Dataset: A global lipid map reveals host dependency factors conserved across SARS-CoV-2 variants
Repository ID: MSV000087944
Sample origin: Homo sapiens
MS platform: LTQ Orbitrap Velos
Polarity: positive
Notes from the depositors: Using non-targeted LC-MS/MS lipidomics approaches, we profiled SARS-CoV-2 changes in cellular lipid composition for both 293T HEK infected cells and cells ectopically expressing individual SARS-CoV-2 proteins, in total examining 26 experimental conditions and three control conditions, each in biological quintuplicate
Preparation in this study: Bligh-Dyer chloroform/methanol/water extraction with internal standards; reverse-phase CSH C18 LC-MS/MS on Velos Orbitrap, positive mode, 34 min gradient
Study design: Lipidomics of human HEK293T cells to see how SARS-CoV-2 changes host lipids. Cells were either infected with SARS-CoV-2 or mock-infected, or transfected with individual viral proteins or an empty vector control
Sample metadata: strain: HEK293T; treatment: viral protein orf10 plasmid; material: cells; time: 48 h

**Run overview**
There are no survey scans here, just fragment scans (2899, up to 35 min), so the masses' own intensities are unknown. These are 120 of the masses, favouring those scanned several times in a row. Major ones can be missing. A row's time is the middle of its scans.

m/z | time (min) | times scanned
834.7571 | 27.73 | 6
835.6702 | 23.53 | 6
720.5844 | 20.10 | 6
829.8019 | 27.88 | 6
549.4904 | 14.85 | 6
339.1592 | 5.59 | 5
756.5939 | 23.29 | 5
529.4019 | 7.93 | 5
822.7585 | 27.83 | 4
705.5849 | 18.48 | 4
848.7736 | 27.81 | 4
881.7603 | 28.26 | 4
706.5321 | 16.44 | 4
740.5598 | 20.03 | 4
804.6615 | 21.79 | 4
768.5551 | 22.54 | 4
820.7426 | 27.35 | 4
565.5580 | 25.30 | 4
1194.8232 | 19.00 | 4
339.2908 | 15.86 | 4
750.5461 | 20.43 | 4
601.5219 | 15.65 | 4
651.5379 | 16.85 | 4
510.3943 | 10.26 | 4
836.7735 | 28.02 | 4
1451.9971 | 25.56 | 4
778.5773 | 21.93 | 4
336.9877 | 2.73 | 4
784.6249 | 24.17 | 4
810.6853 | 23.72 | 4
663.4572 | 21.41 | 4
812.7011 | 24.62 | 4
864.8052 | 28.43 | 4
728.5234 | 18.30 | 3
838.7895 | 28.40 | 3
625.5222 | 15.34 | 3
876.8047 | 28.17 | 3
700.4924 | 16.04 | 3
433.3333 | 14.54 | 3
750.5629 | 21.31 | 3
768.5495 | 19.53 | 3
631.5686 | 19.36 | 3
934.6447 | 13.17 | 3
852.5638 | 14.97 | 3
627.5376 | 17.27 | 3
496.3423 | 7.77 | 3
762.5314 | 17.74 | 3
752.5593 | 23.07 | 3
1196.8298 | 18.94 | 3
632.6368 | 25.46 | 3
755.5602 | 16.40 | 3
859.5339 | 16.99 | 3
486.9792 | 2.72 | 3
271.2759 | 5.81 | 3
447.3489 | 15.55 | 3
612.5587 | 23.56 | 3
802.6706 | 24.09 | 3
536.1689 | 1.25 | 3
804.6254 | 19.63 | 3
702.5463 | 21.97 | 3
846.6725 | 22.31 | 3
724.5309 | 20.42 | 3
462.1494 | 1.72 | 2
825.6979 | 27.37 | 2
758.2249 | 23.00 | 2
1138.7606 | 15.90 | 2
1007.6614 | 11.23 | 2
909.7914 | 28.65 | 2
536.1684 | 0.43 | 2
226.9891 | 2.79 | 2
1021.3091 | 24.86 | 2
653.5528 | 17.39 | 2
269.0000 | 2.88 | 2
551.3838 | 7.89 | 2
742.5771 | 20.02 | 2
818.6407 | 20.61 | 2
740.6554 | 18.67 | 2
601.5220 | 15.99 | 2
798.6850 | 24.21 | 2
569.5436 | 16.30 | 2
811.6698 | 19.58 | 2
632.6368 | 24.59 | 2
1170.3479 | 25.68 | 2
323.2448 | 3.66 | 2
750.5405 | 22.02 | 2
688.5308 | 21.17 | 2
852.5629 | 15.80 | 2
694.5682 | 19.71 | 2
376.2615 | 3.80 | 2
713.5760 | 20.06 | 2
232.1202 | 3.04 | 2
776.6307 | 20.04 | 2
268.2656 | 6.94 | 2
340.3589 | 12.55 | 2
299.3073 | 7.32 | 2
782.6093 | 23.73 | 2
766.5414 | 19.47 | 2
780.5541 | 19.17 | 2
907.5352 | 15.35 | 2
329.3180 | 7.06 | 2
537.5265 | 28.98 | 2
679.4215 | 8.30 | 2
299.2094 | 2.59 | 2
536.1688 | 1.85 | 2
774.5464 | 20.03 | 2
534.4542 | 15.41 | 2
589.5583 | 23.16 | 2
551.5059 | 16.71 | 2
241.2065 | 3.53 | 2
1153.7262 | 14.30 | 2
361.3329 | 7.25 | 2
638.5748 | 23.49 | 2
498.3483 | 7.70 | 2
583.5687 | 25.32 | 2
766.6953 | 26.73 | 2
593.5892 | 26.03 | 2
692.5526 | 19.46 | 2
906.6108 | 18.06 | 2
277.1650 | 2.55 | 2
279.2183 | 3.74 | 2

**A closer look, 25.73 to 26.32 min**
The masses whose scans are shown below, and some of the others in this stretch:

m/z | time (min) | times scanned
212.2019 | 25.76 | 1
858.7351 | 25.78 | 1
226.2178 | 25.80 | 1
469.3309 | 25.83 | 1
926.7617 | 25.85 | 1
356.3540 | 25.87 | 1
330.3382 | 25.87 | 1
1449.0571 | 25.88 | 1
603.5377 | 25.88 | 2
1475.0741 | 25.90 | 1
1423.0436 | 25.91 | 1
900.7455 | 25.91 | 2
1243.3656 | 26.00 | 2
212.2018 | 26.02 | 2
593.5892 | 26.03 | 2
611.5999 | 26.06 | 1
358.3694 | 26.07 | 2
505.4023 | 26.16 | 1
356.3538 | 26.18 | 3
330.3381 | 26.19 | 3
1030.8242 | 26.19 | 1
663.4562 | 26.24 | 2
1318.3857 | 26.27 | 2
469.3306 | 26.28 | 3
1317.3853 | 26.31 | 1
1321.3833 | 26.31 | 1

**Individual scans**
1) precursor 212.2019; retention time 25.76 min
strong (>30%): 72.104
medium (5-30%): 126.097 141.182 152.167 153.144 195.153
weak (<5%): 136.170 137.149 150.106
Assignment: Tentative composition C13H26NO+. A better scan would help confirm this. Some main peaks are unassigned, so the spectrum may be mixed.

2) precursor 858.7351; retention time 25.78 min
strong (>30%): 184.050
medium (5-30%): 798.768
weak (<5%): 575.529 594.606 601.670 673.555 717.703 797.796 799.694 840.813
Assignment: Tentative composition C50H101NO7P+. A better scan would help confirm this.

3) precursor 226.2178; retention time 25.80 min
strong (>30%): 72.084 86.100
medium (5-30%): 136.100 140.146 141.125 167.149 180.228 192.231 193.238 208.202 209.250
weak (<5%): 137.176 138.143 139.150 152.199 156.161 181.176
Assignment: Tentative composition C14H28NO+. A better scan would help confirm this. Some main peaks are unassigned, so the spectrum may be mixed.

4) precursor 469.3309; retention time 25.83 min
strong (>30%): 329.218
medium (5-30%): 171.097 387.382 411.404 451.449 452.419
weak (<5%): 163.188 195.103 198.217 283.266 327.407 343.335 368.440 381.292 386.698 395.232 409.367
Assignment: Tentative composition C26H41N6O2+. A better scan would help confirm this.

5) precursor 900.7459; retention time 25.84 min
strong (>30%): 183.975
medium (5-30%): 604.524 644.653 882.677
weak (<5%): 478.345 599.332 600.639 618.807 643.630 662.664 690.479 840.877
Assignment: Tentative composition C52H103NO8P+. A better scan would help confirm this. Some main peaks are unassigned, so the spectrum may be mixed.

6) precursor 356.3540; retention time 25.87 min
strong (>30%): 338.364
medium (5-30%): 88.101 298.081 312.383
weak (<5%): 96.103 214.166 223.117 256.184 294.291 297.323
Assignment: Ion formula C22H46NO2+; adduct and structure open. A better scan would help confirm this. Some main peaks are unassigned, so the spectrum may be mixed.

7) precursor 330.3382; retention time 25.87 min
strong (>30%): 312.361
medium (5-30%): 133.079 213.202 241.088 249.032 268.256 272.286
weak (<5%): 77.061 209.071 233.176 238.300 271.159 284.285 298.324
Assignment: Ion formula C20H44NO2+; adduct and structure open. A better scan would help confirm this. Some main peaks are unassigned, so the spectrum may be mixed.

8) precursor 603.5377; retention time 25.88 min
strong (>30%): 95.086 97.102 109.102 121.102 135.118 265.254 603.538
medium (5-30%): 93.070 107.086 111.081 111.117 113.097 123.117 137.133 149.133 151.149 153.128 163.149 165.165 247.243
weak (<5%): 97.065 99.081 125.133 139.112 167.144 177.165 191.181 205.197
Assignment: C39H71O4+; most likely C39H72O5 as [M+H-H2O]+. No structure assigned.
Peak assignments: m/z 603.538 C39H71O4+ (precursor); m/z 265.254 C18H33O+; m/z 247.243 C18H31+; m/z 177.165 C13H21+; m/z 165.165 C12H21+; m/z 163.149 C12H19+; m/z 153.128 C10H17O+; m/z 151.149 C11H19+; m/z 149.133 C11H17+; m/z 137.133 C10H17+; m/z 135.118 C10H15+; m/z 125.133 C9H17+; m/z 123.117 C9H15+; m/z 121.102 C9H13+; m/z 113.097 C7H13O+; m/z 111.117 C8H15+; m/z 111.081 C7H11O+; m/z 109.102 C8H13+; m/z 107.086 C8H11+; m/z 99.081 C6H11O+; m/z 97.102 C7H13+; m/z 95.086 C7H11+; m/z 93.070 C7H9+

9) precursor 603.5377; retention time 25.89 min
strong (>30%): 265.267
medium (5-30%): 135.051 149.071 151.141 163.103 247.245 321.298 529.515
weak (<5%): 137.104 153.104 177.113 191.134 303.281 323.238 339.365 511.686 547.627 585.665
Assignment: Tentative composition C39H71O4+. A better scan would help confirm this. Some main peaks are unassigned, so the spectrum may be mixed.

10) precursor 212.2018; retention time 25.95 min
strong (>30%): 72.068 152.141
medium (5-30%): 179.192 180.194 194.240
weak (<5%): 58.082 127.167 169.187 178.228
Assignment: Tentative composition C13H26NO+. A better scan would help confirm this. Some main peaks are unassigned, so the spectrum may be mixed.

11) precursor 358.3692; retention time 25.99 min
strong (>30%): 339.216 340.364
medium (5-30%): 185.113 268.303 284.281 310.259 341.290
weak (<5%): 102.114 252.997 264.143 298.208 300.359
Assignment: Tentative composition C22H48NO2+. A better scan would help confirm this. Some main peaks are unassigned, so the spectrum may be mixed.

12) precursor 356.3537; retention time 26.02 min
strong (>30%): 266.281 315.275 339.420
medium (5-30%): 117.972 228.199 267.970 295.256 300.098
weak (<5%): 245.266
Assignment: Tentative composition C22H46NO2+. Some main peaks are unassigned, so the spectrum may be mixed.

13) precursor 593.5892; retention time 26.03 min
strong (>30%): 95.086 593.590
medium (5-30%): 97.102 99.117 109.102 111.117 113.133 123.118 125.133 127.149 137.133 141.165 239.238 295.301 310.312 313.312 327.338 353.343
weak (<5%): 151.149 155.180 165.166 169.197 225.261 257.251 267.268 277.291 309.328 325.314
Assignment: Tentative composition C39H77O3+. Another ion of the same compound would help confirm this.
Peak assignments: m/z 593.590 C39H77O3+ (precursor); m/z 353.343 C23H45O2+; m/z 313.312 C20H41O2+; m/z 295.301 C20H39O+; m/z 277.291 C20H37+; m/z 239.238 C16H31O+; m/z 155.180 C11H23+; m/z 151.149 C11H19+; m/z 141.165 C10H21+; m/z 137.133 C10H17+; m/z 127.149 C9H19+; m/z 125.133 C9H17+; m/z 123.118 C9H15+; m/z 113.133 C8H17+; m/z 111.117 C8H15+; m/z 109.102 C8H13+; m/z 99.117 C7H15+; m/z 97.102 C7H13+; m/z 95.086 C7H11+

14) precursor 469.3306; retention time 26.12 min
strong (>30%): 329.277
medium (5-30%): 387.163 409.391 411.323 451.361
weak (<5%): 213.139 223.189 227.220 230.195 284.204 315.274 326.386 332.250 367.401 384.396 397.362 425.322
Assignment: Tentative composition C28H46NaO4+. A better scan would help confirm this. Some main peaks are unassigned, so the spectrum may be mixed.

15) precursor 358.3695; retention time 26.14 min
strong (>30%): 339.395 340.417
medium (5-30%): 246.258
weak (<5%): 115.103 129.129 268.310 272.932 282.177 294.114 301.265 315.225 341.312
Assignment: Tentative composition C22H48NO2+. Some main peaks are unassigned, so the spectrum may be mixed.

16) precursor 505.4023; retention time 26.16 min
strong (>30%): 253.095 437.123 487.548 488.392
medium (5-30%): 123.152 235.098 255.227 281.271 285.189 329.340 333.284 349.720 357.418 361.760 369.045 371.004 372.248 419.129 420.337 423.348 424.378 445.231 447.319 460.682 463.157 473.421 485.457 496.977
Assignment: Tentative composition C30H53N2O4+. A better scan would help confirm this. Some main peaks are unassigned, so the spectrum may be mixed.

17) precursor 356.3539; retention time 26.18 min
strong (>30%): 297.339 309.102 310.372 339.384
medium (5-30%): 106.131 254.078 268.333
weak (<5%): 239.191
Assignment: Tentative composition C22H46NO2+. Some main peaks are unassigned, so the spectrum may be mixed.

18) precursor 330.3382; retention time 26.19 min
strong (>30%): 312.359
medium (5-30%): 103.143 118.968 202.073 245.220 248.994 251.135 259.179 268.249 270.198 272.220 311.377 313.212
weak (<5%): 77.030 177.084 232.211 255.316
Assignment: Ion formula C20H44NO2+; adduct and structure open. A better scan would help confirm this. Some main peaks are unassigned, so the spectrum may be mixed.

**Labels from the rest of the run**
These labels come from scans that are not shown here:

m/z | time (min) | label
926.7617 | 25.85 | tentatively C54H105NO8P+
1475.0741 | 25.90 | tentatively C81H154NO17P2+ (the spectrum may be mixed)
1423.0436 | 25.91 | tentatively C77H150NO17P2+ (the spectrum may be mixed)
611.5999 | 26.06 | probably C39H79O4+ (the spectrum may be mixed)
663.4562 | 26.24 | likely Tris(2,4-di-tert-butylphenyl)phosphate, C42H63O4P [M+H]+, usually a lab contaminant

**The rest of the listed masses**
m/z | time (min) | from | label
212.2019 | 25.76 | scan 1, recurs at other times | tentatively C13H26NO+ (the spectrum may be mixed) (perhaps background, or a peak's tail)
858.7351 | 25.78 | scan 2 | tentatively C50H101NO7P+
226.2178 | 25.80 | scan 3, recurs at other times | tentatively C14H28NO+ (the spectrum may be mixed) (perhaps background, or a peak's tail)
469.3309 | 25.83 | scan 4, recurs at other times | tentatively C26H41N6O2+ (perhaps background, or a peak's tail)
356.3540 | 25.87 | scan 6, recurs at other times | probably C22H46NO2+ (the spectrum may be mixed) (perhaps background, or a peak's tail)
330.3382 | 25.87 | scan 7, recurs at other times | probably C20H44NO2+ (the spectrum may be mixed) (perhaps background, or a peak's tail)
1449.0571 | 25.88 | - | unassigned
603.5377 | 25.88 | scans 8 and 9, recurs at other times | probably C39H72O5 [M+H-H2O]+ (perhaps background, or a peak's tail)
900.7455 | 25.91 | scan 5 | tentatively C52H103NO8P+ (the spectrum may be mixed)
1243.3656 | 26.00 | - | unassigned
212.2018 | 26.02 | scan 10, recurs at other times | tentatively C13H26NO+ (the spectrum may be mixed) (perhaps background, or a peak's tail)
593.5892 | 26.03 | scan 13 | tentatively C39H77O3+
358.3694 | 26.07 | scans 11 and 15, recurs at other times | tentatively C22H48NO2+ (the spectrum may be mixed) (perhaps background, or a peak's tail)
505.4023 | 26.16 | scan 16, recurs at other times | tentatively C30H53N2O4+ (the spectrum may be mixed) (perhaps background, or a peak's tail)
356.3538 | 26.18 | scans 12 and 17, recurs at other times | tentatively C22H46NO2+ (the spectrum may be mixed) (perhaps background, or a peak's tail)
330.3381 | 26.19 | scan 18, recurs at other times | probably C20H44NO2+ (the spectrum may be mixed) (perhaps background, or a peak's tail)
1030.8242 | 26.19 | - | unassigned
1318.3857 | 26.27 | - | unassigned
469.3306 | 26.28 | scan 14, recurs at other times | tentatively C28H46NaO4+ (the spectrum may be mixed) (perhaps background, or a peak's tail)
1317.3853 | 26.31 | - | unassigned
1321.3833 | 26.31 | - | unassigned